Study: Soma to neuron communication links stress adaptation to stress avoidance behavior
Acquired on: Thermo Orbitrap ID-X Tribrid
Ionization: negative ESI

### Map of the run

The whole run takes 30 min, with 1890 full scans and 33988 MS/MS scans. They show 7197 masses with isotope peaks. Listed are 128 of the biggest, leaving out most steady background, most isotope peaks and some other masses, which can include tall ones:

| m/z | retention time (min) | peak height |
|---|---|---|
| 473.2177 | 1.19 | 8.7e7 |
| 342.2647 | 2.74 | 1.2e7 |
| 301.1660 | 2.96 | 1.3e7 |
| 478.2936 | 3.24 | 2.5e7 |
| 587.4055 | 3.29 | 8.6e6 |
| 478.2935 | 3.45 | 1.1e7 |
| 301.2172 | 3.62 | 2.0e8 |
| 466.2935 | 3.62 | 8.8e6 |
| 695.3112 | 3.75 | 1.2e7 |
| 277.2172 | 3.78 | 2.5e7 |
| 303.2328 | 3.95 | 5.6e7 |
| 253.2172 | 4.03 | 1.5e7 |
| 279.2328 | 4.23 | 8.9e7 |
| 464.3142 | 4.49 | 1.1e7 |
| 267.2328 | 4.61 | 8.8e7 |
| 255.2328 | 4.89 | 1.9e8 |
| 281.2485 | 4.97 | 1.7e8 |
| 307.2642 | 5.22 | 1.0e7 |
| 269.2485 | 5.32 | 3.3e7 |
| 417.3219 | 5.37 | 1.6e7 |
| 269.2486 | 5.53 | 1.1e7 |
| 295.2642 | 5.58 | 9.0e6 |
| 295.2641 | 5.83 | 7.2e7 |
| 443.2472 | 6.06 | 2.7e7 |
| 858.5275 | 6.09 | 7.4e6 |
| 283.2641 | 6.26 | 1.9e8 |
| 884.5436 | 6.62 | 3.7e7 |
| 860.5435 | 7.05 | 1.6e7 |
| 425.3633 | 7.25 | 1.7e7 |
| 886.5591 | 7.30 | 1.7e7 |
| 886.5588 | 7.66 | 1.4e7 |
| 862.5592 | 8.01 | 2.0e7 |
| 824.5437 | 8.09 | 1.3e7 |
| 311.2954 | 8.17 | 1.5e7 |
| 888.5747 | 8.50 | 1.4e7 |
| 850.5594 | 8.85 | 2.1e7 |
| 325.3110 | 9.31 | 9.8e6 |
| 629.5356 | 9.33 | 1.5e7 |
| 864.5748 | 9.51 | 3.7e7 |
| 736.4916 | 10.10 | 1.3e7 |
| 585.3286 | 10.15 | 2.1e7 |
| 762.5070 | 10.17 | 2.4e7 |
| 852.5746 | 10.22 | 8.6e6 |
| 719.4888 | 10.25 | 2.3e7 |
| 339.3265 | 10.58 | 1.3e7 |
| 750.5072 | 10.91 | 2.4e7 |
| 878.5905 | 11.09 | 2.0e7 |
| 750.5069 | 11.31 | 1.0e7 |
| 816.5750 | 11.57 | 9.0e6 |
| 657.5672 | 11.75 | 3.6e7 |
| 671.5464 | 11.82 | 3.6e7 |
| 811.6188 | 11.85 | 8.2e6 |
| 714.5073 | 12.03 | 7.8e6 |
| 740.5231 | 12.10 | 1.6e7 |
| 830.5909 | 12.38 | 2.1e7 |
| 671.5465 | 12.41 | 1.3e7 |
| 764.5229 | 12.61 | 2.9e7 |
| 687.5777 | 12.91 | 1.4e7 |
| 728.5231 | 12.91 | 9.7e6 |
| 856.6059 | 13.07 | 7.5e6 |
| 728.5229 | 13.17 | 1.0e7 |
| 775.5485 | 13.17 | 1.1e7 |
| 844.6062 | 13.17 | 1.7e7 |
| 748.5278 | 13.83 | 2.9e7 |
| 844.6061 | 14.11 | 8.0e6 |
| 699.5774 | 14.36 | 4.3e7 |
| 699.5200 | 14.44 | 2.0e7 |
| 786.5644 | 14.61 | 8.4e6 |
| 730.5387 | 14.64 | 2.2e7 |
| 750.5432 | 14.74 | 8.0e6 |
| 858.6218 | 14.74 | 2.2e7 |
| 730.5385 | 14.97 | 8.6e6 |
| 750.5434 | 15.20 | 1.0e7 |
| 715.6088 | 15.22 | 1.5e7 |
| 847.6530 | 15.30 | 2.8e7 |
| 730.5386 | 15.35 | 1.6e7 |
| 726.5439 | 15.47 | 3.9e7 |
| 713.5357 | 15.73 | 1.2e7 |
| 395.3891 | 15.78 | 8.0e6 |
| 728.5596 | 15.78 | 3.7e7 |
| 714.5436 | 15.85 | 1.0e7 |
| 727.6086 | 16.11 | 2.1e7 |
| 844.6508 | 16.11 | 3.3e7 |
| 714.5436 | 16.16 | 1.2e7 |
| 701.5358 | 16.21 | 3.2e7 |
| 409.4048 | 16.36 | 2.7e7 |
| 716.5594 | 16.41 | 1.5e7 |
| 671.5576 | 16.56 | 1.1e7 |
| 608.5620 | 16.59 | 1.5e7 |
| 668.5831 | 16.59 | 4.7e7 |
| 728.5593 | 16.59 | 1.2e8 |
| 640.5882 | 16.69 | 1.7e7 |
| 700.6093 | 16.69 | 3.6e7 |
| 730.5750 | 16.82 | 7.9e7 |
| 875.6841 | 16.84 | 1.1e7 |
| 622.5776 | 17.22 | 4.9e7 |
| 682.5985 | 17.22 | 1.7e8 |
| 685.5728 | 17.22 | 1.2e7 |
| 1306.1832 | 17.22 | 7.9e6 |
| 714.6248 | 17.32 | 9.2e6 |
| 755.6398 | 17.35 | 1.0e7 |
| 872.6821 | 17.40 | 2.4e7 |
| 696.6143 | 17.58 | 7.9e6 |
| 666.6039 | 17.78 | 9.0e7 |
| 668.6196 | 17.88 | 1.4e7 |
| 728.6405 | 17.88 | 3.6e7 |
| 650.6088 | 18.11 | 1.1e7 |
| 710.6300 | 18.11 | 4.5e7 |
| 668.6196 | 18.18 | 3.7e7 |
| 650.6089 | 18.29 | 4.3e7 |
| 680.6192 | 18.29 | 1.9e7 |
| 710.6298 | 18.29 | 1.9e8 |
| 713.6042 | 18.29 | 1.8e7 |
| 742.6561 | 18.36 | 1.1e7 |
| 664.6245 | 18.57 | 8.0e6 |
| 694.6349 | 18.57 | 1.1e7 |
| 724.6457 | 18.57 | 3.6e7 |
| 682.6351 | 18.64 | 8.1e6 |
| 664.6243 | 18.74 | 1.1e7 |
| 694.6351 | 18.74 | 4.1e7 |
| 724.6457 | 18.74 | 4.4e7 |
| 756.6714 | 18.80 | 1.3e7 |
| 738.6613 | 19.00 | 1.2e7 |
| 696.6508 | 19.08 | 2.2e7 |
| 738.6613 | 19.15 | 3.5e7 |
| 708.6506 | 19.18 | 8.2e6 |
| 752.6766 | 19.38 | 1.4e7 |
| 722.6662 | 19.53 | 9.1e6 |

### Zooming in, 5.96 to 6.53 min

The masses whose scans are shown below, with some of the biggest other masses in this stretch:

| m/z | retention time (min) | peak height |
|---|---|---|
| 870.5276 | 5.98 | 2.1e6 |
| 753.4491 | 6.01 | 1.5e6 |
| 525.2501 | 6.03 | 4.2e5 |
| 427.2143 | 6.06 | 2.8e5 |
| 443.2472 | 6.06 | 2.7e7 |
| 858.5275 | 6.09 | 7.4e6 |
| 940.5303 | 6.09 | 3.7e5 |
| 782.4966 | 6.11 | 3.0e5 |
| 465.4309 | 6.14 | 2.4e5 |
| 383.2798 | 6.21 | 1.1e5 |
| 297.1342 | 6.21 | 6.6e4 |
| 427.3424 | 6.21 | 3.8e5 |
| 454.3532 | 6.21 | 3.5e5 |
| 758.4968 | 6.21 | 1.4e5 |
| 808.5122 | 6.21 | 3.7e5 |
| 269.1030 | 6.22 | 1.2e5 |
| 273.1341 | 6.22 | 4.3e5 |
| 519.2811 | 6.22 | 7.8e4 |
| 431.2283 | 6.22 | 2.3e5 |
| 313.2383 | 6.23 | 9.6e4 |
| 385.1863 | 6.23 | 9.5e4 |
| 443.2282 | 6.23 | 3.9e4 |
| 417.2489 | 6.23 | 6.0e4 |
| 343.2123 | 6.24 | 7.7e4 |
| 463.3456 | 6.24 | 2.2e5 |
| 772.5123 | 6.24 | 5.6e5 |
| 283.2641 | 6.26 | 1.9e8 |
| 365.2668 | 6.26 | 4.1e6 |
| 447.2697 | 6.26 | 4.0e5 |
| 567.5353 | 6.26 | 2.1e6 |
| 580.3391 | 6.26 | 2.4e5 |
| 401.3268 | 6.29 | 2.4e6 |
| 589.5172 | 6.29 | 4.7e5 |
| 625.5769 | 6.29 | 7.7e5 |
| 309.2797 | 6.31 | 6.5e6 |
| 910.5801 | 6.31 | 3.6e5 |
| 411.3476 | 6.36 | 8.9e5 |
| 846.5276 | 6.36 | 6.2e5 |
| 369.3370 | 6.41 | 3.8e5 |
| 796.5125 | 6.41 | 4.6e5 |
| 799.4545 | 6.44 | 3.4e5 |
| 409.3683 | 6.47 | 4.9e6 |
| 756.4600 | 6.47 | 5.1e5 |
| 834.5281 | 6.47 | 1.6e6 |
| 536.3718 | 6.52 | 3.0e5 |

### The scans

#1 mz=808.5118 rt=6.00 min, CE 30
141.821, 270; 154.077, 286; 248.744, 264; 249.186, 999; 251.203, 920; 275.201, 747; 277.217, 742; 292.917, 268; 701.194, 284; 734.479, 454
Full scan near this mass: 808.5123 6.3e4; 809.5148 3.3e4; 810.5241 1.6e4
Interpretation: [M+CH3COO]- of PC 16:3_18:3, C42H72NO8P (rule-based lipid annotation).
Peaks: 277.217 C18H29O2-; 275.201 C18H27O2-; 249.186 C16H25O2-

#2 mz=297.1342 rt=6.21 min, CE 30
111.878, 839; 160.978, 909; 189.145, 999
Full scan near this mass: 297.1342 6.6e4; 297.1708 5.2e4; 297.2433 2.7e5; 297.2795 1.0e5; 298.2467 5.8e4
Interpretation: Composition C15H21O6-; not identified further. This scan alone may not settle the call. The spectrum may be mixed.

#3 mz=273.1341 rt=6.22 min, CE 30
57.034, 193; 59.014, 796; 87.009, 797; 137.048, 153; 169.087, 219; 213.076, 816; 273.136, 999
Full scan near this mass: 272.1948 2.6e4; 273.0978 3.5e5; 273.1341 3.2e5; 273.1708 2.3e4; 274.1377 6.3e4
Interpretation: Not annotated. The spectrum may be mixed.

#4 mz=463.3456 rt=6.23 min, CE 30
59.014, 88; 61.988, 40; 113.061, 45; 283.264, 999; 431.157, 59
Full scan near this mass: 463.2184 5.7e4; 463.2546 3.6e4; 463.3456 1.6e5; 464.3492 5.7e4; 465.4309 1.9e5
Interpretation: Formula candidates: C25H51O5S-, score 0.15; C27H48N2O2P-, score 0.12.

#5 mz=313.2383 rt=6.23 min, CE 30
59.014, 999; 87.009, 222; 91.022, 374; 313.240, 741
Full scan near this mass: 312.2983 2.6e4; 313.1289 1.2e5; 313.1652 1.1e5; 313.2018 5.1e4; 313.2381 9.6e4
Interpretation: Best ion formula, uncertain: C18H33O4-. The spectrum may be mixed.
Peaks: 313.240 precursor; 87.009 C3H3O3-; 59.014 C2H3O2-

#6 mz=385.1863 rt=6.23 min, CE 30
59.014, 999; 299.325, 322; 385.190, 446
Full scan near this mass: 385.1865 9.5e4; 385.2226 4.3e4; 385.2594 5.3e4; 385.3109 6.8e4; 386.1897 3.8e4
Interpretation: Best ion formula, uncertain: C19H29O8-. This scan alone may not settle the call. The spectrum may be mixed.
Peaks: 385.190 precursor; 59.014 C2H3O2-

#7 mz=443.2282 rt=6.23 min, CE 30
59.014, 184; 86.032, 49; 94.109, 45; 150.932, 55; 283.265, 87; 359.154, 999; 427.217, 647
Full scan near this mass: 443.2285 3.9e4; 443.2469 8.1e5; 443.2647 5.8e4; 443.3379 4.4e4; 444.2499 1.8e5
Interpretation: Best ion formula, uncertain: C22H35O9-. This ion alone may not settle the call. Some main peaks are unassigned, so the spectrum may be mixed. The spectrum may be mixed.

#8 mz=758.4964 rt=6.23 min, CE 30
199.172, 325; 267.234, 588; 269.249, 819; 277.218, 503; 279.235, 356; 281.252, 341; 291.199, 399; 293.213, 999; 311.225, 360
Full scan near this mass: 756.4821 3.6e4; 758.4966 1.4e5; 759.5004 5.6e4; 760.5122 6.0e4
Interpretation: Likely the lipid PE 34:3 (C39H72NO8P, [M+HCOO]-). This scan alone may not settle the call.
Peaks: 311.225 C21H29NO-•; 293.213 C18H29O3-; 291.199 C21H25N-•; 277.218 C18H29O2-; 269.249 C17H33O2-; 267.234 C17H31O2-

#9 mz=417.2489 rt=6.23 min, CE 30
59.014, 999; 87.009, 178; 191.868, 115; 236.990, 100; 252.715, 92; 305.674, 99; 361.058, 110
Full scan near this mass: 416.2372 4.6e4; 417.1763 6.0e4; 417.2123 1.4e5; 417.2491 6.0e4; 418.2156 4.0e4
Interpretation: Best ion formula, uncertain: C21H37O8-. The spectrum may be mixed.
Peaks: 87.009 C3H3O3-; 59.014 C2H3O2-

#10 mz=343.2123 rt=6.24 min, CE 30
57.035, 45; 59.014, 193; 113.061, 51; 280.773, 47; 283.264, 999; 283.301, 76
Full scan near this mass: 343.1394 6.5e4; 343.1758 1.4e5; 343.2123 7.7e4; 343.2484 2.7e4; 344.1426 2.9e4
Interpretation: Best ion formula, uncertain: C18H31O6-. This scan alone may not settle the call. Some main peaks are unassigned, so the spectrum may be mixed. The spectrum may be mixed.

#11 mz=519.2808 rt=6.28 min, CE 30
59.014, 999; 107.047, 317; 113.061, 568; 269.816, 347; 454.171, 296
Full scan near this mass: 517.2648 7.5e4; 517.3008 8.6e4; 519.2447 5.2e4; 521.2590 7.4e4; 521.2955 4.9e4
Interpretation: Best ion formula, uncertain: C25H43O11-.
Peaks: 113.061 C6H9O2-; 59.014 C2H3O2-

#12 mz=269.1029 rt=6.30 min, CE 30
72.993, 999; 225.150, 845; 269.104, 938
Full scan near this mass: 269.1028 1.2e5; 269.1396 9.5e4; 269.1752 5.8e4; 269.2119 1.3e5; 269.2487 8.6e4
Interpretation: Best ion formula, uncertain: C13H17O6-. This ion alone may not settle the call. The spectrum may be mixed.
Peaks: 269.104 precursor; 72.993 C2HO3- loss of C11H16O3

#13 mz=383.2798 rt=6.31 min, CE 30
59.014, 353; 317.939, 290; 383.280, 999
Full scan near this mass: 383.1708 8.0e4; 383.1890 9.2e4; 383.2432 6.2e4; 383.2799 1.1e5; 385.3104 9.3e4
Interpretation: Best ion formula, uncertain: C22H39O5-. This scan alone may not settle the call. The spectrum may be mixed.
Peaks: 383.280 precursor; 59.014 C2H3O2-

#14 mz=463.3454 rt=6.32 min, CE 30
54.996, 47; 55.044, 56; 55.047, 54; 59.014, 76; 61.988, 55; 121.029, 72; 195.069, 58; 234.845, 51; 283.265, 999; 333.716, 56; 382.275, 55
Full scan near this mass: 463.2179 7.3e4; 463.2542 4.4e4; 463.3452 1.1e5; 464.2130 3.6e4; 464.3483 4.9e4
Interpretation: Formula candidates: C25H51O5S-, score 0.11; C27H48N2O2P-, score 0.10. The spectrum may be mixed.

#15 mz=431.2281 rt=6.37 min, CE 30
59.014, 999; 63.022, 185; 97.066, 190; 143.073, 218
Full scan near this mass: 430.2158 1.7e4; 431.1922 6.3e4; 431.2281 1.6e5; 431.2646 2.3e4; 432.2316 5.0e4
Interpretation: Composition C21H35O9-; not identified further.
Peaks: 97.066 C6H9O-; 59.014 C2H3O2-

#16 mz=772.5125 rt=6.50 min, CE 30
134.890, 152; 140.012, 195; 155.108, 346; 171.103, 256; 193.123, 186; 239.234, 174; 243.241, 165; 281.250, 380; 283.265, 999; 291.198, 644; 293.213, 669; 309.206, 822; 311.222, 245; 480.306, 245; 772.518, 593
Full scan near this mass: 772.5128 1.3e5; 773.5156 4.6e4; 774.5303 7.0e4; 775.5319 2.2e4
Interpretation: C41H75NO10P-; most likely C41H76NO10P as [M-H]-. No structure assigned.
Peaks: 772.518 precursor; 311.222 C18H31O4-; 309.206 C18H29O4-; 283.265 C18H35O2-; 193.123 C12H17O2-; 171.103 C9H15O3-; 155.108 C9H15O2-; 140.012 C2H7NO4P-

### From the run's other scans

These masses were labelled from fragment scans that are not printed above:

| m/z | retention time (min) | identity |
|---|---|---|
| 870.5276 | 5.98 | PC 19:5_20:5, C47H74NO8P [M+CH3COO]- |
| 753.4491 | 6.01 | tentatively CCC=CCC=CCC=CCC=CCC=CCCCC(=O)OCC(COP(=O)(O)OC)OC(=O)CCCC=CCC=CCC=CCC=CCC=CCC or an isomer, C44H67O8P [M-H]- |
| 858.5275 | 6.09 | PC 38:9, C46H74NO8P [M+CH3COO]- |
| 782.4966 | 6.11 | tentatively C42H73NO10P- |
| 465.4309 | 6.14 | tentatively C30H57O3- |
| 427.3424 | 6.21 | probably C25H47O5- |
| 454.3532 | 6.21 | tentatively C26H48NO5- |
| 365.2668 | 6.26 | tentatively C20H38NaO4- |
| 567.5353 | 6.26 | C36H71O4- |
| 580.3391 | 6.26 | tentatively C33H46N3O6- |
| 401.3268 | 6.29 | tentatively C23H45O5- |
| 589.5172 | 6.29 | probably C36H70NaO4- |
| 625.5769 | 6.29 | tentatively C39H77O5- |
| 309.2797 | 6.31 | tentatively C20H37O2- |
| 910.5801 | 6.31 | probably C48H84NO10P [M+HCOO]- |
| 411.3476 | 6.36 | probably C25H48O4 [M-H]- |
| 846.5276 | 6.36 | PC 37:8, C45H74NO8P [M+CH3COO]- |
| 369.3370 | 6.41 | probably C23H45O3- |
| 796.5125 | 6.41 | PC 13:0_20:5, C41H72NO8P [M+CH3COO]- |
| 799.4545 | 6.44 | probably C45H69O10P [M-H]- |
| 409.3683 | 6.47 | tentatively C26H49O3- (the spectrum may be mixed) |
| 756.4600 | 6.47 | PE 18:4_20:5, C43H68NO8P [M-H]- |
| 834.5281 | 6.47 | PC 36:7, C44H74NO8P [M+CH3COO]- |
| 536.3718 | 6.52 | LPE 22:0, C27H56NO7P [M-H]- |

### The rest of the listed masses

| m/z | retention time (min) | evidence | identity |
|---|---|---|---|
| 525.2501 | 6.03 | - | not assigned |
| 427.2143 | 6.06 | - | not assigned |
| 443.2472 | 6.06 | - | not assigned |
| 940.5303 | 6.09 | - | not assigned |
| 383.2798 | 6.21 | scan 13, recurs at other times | tentatively C22H39O5- (the spectrum may be mixed) (perhaps background, or a peak's tail) |
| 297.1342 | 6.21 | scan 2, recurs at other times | probably C15H21O6- (the spectrum may be mixed) (perhaps background, or a peak's tail) |
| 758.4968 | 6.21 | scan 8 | likely PE 34:3, C39H72NO8P [M+HCOO]- |
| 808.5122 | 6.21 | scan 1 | PC 16:3_18:3, C42H72NO8P [M+CH3COO]- |
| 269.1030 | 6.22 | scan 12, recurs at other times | tentatively C13H17O6- (the spectrum may be mixed) (perhaps background, or a peak's tail) |
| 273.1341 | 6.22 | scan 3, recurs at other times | not assigned (perhaps background, or a peak's tail) |
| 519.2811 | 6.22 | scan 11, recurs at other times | tentatively C25H43O11- (perhaps background, or a peak's tail) |
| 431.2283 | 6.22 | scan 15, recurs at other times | C21H35O9- (perhaps background, or a peak's tail) |
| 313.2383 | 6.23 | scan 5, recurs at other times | tentatively C18H33O4- (the spectrum may be mixed) (perhaps background, or a peak's tail) |
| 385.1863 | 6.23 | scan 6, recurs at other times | tentatively C19H29O8- (the spectrum may be mixed) (perhaps background, or a peak's tail) |
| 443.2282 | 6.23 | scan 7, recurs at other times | tentatively C22H35O9- (the spectrum may be mixed) (perhaps background, or a peak's tail) |
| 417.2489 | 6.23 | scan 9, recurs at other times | tentatively C21H37O8- (the spectrum may be mixed) (perhaps background, or a peak's tail) |
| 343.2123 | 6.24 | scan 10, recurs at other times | tentatively C18H31O6- (the spectrum may be mixed) (perhaps background, or a peak's tail) |
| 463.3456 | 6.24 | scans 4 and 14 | not assigned |
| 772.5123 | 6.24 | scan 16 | probably C41H76NO10P [M-H]- |
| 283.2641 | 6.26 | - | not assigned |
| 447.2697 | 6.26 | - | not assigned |